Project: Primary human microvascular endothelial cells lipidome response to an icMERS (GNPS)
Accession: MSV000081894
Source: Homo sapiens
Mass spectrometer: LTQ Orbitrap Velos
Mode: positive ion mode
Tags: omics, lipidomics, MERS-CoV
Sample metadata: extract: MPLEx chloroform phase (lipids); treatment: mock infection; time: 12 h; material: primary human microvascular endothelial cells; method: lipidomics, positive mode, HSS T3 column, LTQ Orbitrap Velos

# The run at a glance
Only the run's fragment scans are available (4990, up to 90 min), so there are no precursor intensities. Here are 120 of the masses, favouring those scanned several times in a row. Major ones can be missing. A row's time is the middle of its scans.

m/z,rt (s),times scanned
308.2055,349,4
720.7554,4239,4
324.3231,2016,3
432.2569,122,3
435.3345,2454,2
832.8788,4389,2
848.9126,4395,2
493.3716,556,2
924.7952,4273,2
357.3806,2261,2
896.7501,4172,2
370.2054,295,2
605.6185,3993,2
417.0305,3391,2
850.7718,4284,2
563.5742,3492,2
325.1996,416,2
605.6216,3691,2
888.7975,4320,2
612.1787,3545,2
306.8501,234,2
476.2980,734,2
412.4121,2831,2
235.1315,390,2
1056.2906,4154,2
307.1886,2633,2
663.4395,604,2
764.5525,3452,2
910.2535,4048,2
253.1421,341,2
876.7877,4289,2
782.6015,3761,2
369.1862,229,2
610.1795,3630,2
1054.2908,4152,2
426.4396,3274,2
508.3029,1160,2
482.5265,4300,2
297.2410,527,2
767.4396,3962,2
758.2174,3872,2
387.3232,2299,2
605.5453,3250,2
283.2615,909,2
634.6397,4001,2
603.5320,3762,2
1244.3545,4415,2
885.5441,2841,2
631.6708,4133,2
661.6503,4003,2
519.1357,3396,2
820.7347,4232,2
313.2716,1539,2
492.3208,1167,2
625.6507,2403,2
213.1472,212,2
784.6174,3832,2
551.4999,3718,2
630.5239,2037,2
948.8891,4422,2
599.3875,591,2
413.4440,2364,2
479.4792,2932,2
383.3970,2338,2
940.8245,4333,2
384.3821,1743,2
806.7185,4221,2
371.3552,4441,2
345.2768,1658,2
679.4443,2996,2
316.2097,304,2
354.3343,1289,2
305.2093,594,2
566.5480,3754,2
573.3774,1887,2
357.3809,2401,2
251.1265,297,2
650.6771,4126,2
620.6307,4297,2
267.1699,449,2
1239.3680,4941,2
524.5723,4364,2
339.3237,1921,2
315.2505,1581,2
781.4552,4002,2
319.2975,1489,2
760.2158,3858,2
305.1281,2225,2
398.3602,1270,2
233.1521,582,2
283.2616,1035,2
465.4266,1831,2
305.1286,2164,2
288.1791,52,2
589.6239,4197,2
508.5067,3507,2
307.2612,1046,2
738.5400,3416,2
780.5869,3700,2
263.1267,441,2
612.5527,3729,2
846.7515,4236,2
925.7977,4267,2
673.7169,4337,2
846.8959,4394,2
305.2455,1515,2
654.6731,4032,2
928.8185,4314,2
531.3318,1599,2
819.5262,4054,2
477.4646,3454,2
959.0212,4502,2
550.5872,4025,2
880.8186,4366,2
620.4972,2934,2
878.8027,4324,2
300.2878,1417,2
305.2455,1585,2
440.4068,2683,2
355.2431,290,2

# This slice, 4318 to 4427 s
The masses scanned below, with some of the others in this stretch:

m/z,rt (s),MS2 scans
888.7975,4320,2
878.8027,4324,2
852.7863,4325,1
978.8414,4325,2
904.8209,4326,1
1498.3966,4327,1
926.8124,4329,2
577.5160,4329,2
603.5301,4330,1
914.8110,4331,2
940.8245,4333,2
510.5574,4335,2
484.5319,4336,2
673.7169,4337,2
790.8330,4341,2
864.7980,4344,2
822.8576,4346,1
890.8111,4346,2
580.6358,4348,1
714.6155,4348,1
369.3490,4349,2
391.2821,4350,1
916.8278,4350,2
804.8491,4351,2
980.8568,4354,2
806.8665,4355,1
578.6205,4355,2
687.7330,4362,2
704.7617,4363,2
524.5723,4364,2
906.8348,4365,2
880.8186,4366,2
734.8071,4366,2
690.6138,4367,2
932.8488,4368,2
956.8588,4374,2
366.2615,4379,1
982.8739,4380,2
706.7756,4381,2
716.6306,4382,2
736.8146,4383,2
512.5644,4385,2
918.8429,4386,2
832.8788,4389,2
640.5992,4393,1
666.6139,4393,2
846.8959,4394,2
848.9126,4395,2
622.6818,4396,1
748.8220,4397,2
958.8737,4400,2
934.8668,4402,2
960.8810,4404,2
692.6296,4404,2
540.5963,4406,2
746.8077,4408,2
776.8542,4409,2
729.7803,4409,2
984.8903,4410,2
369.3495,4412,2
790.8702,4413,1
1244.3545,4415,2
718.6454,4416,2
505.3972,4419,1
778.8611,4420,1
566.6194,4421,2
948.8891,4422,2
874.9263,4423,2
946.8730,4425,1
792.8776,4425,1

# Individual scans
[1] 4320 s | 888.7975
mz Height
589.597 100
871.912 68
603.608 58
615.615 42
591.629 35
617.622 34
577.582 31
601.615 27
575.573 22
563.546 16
Tentative composition C56H106NO6+.

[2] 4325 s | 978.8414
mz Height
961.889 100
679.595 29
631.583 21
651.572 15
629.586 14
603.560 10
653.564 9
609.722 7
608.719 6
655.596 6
Tentative composition C63H112NO6+. Much of the strong signal is not assigned to this ion.

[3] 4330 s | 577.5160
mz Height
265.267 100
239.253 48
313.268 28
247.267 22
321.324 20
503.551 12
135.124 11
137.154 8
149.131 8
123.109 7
Tentative composition C37H69O4+.

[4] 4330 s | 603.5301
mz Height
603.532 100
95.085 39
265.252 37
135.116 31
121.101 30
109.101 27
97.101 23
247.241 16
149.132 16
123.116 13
Ion formula C39H71O4+; adduct and structure open. Confidence 1.00.
Peaks: 95.085 C7H11+; 97.101 C7H13+; 109.101 C8H13+; 121.101 C9H13+; 123.116 C9H15+; 135.116 C10H15+; 149.132 C11H17+; 247.241 C18H31+; 265.252 C18H33O+; 603.532 C39H71O4+ (precursor)

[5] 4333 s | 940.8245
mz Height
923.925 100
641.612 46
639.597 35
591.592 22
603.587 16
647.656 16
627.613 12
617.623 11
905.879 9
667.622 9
Ion formula C60H110NO6+; adduct and structure open. This scan alone may not settle the call.

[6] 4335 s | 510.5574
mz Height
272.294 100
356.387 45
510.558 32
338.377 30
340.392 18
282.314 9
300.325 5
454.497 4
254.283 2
Likely formula C34H72NO ([M]+, ion C34H72NO+). Confidence 0.77.
Possible structures for C34H72NO [M]+ (probability): 14% CCCCCCCCCCCCCCCCC[N+](CCO)(CCCC)CCCCCCCCCCC (in silico); 86% not listed
Peaks: 272.294 C17H38NO+; 282.314 C19H40N+; 300.325 C19H42NO+; 338.377 C23H48N+; 340.392 C23H50N+; 356.387 C23H50NO+; 510.558 C34H72NO+ (precursor)

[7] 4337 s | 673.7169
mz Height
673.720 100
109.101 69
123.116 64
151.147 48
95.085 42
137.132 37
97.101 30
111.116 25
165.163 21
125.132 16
Ranked ion formulas (unconfirmed): C47H93O+ 0.69. The first would be C47H92O as [M+H]+. If C47H93O+: peaks explained: 165.163 C12H21+, 151.147 C11H19+, 137.132 C10H17+, 125.132 C9H17+, 123.116 C9H15+, 111.116 C8H15+, 109.101 C8H13+, 97.101 C7H13+, 95.085 C7H11+.

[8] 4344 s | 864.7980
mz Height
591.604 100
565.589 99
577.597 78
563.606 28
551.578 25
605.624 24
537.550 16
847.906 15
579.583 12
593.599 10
Ion formula C54H106NO6+; adduct and structure open. This scan alone may not settle the call.

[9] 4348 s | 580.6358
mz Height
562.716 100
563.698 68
Likely inorganic or metal-containing ion. Confidence 0.80.

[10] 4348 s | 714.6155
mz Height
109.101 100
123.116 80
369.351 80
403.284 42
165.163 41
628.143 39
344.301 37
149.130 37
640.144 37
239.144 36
Tentative composition C49H80NO2+.

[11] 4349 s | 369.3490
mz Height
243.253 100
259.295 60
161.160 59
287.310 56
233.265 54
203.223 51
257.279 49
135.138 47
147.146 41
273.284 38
Ion formula C27H45+; adduct and structure open. This scan alone may not settle the call. Much of the strong signal is not assigned to this ion.

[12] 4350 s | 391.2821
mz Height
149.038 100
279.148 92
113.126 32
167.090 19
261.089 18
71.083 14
Tentative composition C24H39O4+. Much of the strong signal is not assigned to this ion.

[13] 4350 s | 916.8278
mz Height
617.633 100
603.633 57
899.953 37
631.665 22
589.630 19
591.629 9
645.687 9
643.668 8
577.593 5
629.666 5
Tentative composition C58H110NO6+.

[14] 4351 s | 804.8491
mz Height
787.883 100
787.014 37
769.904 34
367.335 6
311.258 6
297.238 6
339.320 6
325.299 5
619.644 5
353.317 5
Tentative composition C54H110NO2+. This scan alone may not settle the call. Much of the strong signal is not assigned to this ion.

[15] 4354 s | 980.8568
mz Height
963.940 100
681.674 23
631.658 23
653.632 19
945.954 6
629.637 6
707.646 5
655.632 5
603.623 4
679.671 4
Tentative composition C63H114NO6+. This scan alone may not settle the call. Much of the strong signal is not assigned to this ion.

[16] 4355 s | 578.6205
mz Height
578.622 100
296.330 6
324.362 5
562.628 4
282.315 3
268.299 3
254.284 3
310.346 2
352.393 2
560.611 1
Tentative composition C39H80NO+. Confidence 0.88.
Peaks: 254.284 C17H36N+; 268.299 C18H38N+; 282.315 C19H40N+; 296.330 C20H42N+; 310.346 C21H44N+; 324.362 C22H46N+; 352.393 C24H50N+; 560.611 C39H78N+ (loss of H2O); 578.622 C39H80NO+ (precursor)

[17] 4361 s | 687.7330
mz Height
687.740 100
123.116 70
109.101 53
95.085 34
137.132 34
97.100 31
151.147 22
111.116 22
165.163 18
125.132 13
Ranked ion formulas (unconfirmed): C48H95O+ 0.78. The first would be C48H94O as [M+H]+. If C48H95O+: fragment formulas: 165.163 C12H21+, 151.147 C11H19+, 137.132 C10H17+, 125.132 C9H17+, 123.116 C9H15+, 111.116 C8H15+, 109.101 C8H13+, 97.100 C7H13+, 95.085 C7H11+.

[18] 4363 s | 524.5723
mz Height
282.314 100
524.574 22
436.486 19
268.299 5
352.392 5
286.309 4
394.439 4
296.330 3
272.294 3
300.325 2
Likely formula C35H74NO ([M]+, ion C35H74NO+). Confidence 0.76.
Peaks: 268.299 C18H38N+; 282.314 C19H40N+; 286.309 C18H40NO+; 352.392 C24H50N+; 394.439 C27H56N+; 436.486 C30H62N+ (loss of C5H12O); 524.574 C35H74NO+ (precursor)

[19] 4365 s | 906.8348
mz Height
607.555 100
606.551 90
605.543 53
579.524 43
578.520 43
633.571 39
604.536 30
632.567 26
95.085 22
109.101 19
By mass alone: 109.101 C8H13+, 95.085 C7H11+.

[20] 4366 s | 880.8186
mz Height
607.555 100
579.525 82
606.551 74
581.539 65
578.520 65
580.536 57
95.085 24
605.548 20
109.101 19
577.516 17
By mass alone: 109.101 C8H13+, 95.085 C7H11+.

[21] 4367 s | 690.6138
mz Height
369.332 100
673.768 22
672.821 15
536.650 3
Tentative composition C47H80NO2+. This scan alone may not settle the call. Much of the strong signal is not assigned to this ion.

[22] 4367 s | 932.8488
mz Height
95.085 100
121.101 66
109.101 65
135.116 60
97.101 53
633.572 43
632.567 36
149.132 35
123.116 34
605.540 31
Tentative composition C59H112NO6+.

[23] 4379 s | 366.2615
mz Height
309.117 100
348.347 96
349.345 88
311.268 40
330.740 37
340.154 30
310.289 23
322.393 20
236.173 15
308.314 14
Tentative composition C21H36NO4+.

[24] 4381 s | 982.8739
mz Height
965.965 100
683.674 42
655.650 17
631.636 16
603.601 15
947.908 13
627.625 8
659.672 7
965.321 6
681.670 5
Ion formula C63H116NO6+; adduct and structure open. This scan alone may not settle the call. Much of the strong signal is not assigned to this ion.

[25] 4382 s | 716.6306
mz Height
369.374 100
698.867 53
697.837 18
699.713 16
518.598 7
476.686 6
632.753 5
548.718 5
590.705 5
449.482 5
Tentative composition C49H82NO2+. This scan alone may not settle the call.

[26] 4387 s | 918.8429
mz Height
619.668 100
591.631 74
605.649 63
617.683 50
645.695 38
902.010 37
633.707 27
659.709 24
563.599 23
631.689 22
Tentative composition C58H112NO6+.

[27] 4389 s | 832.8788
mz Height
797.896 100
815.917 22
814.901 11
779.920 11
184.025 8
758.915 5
Tentative composition C56H114NO2+. This scan alone may not settle the call. Much of the strong signal is not assigned to this ion.

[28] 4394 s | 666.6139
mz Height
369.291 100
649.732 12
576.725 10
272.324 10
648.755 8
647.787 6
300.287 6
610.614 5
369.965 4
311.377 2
Ion formula C45H80NO2+; adduct and structure open. This scan alone may not settle the call.

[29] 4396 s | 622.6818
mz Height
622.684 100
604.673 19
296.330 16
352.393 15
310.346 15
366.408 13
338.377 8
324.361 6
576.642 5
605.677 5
Likely formula C42H87NO ([M+H]+, ion C42H88NO+). Confidence 0.83.
Peaks: 296.330 C20H42N+; 310.346 C21H44N+; 324.361 C22H46N+; 338.377 C23H48N+; 352.393 C24H50N+; 366.408 C25H52N+; 576.642 C40H82N+ (loss of C2H6O); 604.673 C42H86N+ (loss of H2O); 622.684 C42H88NO+ (precursor)

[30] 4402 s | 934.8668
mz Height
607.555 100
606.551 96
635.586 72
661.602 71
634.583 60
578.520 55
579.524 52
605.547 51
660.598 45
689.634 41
Tentative composition C59H114NO6+. The selected precursor is its M+2 isotope peak.

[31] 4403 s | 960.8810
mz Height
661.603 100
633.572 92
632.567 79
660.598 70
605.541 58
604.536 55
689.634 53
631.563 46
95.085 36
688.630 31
Ion formula C61H116NO6+; adduct and structure open. The selected precursor is its M+2 isotope peak.

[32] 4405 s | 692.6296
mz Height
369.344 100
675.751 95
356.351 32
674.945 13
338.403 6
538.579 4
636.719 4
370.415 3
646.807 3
Ion formula C47H82NO2+; adduct and structure open. Much of the strong signal is not assigned to this ion.

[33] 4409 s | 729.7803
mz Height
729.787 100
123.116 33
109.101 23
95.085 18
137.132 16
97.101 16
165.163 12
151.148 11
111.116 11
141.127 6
Ranked ion formulas (unconfirmed): C51H101O+ 0.89. The first would be C51H100O as [M+H]+. If C51H101O+: assigned product ions: 165.163 C12H21+, 151.148 C11H19+, 141.127 C9H17O+, 137.132 C10H17+, 123.116 C9H15+, 111.116 C8H15+, 109.101 C8H13+, 97.101 C7H13+, 95.085 C7H11+.

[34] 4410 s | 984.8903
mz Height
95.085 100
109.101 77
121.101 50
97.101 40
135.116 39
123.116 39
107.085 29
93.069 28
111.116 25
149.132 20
Tentative composition C63H118NO6+.
Peaks: 93.069 C7H9+; 95.085 C7H11+; 97.101 C7H13+; 107.085 C8H11+; 109.101 C8H13+; 111.116 C8H15+; 121.101 C9H13+; 123.116 C9H15+; 135.116 C10H15+; 149.132 C11H17+

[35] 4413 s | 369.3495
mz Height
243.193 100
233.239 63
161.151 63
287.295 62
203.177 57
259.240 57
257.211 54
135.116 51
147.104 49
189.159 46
Ion formula C27H45+; adduct and structure open. This scan alone may not settle the call. Much of the strong signal is not assigned to this ion.

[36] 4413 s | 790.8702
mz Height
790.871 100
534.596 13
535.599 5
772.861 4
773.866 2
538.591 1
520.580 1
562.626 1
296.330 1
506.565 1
Tentatively N,N-dioctadecyloctadecan-1-amine oxide, CCCCCCCCCCCCCCCCCC[N+]([O-])(CCCCCCCCCCCCCCCCCC)CCCCCCCCCCCCCCCCCC or a related isomer (C54H111NO, [M+H]+). Confidence 0.60.
Peaks: 296.330 C20H42N+; 506.565 C35H72N+; 520.580 C36H74N+; 534.596 C37H76N+; 538.591 C36H76NO+; 562.626 C39H80N+; 772.861 C54H110N+ (loss of H2O); 790.871 C54H112NO+ (precursor)

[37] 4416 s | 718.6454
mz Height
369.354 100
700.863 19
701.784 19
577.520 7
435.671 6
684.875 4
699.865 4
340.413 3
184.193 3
Tentative composition C49H84NO2+.

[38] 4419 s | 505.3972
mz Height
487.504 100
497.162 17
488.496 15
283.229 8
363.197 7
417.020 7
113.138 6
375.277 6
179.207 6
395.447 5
Tentative composition C30H53N2O4+. This scan alone may not settle the call. Much of the strong signal is not assigned to this ion.

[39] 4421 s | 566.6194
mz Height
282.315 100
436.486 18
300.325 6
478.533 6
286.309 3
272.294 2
Ion formula C38H80NO+; adduct and structure open. Confidence 0.98.
Peaks: 282.315 C19H40N+; 300.325 C19H42NO+; 436.486 C30H62N+; 478.533 C33H68N+ (loss of C5H12O)

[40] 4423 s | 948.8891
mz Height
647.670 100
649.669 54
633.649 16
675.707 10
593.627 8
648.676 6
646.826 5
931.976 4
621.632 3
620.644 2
Ion formula C60H118NO6+; adduct and structure open. Confidence 0.92.
Peaks: 647.670 C44H87O2+

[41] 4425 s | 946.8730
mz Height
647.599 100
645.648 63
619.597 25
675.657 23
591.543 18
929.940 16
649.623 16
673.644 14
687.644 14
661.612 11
Tentative composition C60H116NO6+.

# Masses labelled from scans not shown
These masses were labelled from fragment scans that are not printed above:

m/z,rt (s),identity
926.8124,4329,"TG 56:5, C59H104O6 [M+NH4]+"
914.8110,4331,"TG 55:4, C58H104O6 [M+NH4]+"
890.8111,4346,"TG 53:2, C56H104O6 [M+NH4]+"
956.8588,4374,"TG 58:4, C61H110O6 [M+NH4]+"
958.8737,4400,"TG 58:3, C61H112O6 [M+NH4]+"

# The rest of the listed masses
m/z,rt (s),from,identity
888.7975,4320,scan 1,tentatively C56H106NO6+
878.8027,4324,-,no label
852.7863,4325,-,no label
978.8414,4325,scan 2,tentatively C63H112NO6+ (the spectrum may be mixed)
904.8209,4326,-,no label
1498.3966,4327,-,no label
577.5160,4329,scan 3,tentatively C37H69O4+
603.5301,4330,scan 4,C39H71O4+
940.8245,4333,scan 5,probably C60H110NO6+
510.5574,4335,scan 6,probably C34H72NO [M]+
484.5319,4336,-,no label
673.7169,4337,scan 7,no label
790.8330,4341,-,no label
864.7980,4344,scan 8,probably C54H106NO6+
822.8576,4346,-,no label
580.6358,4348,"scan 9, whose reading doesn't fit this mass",no label
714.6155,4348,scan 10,tentatively C49H80NO2+
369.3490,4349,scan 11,probably C27H45+ (the spectrum may be mixed)
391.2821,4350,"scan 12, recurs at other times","tentatively C24H39O4+ (the spectrum may be mixed) (perhaps background, or a peak's tail)"
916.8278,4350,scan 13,tentatively C58H110NO6+
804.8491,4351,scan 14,tentatively C54H110NO2+ (the spectrum may be mixed)
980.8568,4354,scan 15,tentatively C63H114NO6+ (the spectrum may be mixed)
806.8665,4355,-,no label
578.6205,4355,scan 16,tentatively C39H80NO+
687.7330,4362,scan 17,no label
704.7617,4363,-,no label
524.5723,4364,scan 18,probably C35H74NO [M]+
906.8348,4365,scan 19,no label
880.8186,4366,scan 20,no label
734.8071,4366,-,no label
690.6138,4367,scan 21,tentatively C47H80NO2+ (the spectrum may be mixed)
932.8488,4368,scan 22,perhaps an isotope peak of C59H112NO6+
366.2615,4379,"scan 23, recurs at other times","tentatively C21H36NO4+ (perhaps background, or a peak's tail)"
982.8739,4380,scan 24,probably C63H116NO6+ (the spectrum may be mixed)
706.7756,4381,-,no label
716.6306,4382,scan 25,tentatively C49H82NO2+
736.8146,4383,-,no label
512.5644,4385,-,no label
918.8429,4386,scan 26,tentatively C58H112NO6+
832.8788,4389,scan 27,tentatively C56H114NO2+ (the spectrum may be mixed)
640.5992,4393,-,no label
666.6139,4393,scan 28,probably C45H80NO2+
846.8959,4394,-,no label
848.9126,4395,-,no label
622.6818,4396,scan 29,probably C42H87NO [M+H]+
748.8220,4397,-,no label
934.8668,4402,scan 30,perhaps an isotope peak of C59H114NO6+
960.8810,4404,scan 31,perhaps an isotope peak of C61H116NO6+
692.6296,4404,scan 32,probably C47H82NO2+ (the spectrum may be mixed)
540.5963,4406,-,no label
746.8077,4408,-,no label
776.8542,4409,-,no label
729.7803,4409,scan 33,no label
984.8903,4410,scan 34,tentatively C63H118NO6+
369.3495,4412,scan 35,probably C27H45+ (the spectrum may be mixed)
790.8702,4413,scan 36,"tentatively N,N-dioctadecyloctadecan-1-amine oxide or an isomer, C54H111NO [M+H]+, usually a lab contaminant"
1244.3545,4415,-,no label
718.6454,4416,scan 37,tentatively C49H84NO2+
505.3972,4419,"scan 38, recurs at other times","tentatively C30H53N2O4+ (the spectrum may be mixed) (perhaps background, or a peak's tail)"
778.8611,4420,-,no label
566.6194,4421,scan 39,C38H80NO+
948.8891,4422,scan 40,C60H118NO6+
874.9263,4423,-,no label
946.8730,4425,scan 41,tentatively C60H116NO6+
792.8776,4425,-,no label